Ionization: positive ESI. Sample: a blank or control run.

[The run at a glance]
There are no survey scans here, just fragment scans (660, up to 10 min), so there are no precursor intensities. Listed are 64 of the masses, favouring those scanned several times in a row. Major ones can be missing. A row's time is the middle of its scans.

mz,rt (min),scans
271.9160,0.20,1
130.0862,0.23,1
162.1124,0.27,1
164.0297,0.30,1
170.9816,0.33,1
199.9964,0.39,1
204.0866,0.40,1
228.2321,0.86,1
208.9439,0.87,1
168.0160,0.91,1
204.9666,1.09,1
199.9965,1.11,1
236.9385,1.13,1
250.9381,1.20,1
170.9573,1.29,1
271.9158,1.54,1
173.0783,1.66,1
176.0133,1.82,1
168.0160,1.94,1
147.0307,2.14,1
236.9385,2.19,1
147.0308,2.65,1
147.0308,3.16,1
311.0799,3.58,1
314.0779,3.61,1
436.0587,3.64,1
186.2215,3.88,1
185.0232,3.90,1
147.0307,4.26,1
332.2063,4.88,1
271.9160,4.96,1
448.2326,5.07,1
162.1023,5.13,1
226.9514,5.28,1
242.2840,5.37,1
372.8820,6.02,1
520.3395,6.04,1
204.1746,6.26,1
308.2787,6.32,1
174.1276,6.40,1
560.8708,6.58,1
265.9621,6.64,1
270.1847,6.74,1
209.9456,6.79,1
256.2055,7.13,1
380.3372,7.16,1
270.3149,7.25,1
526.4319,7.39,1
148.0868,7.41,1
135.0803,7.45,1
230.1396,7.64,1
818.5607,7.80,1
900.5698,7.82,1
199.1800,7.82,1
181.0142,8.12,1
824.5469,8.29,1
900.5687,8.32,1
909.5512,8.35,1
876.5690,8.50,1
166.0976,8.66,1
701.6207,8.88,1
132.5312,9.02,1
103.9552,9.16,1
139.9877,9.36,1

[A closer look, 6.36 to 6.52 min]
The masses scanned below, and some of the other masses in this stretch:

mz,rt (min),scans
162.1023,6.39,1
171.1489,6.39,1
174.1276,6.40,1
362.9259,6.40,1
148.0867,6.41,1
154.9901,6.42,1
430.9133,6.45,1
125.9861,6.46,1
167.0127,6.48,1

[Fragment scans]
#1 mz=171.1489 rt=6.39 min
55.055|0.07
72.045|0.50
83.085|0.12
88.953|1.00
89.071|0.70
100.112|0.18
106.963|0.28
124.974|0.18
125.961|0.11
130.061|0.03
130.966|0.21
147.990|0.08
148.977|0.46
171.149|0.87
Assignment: C9H19N2O+; most likely C9H18N2O as [M+H]+. No structure assigned.

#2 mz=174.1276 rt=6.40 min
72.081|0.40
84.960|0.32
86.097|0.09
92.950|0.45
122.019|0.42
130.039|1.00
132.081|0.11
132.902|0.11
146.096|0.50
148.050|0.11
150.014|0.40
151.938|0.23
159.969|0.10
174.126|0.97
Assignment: Tentative composition C12H16N+. This scan alone may not settle the call.

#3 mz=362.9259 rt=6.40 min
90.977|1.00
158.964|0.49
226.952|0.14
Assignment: Reads as salt cluster ion.

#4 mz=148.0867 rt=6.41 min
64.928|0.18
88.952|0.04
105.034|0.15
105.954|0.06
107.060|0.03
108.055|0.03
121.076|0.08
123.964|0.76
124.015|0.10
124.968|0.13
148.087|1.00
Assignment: Tentative composition C8H10N3+. This scan alone may not settle the call.

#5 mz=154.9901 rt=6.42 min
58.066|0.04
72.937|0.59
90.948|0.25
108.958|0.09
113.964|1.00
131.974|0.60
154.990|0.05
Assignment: Reads as inorganic or metal-containing ion.

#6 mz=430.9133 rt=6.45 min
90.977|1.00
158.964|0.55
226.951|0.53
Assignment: Reads as salt cluster ion.

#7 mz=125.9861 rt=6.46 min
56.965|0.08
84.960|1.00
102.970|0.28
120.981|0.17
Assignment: Reads as calcium adduct ion (CaC3H4NO2+).

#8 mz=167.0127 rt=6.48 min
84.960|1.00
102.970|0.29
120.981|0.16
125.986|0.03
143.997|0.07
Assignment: Reads as inorganic or metal-containing ion.

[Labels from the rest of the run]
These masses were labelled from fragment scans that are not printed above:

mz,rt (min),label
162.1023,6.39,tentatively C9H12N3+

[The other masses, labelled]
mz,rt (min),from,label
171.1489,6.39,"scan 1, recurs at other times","probably C9H18N2O [M+H]+ (perhaps background, or a peak's tail)"
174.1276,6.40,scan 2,tentatively C12H16N+
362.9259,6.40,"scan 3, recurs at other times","probably a salt cluster ion (perhaps background, or a peak's tail)"
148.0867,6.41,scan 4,tentatively C8H10N3+
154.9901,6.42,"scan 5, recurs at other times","probably an inorganic or metal-containing ion (perhaps background, or a peak's tail)"
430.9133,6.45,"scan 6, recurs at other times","probably a salt cluster ion (perhaps background, or a peak's tail)"
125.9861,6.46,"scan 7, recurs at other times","probably a calcium adduct ion (perhaps background, or a peak's tail)"
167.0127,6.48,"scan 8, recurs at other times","probably an inorganic or metal-containing ion (perhaps background, or a peak's tail)"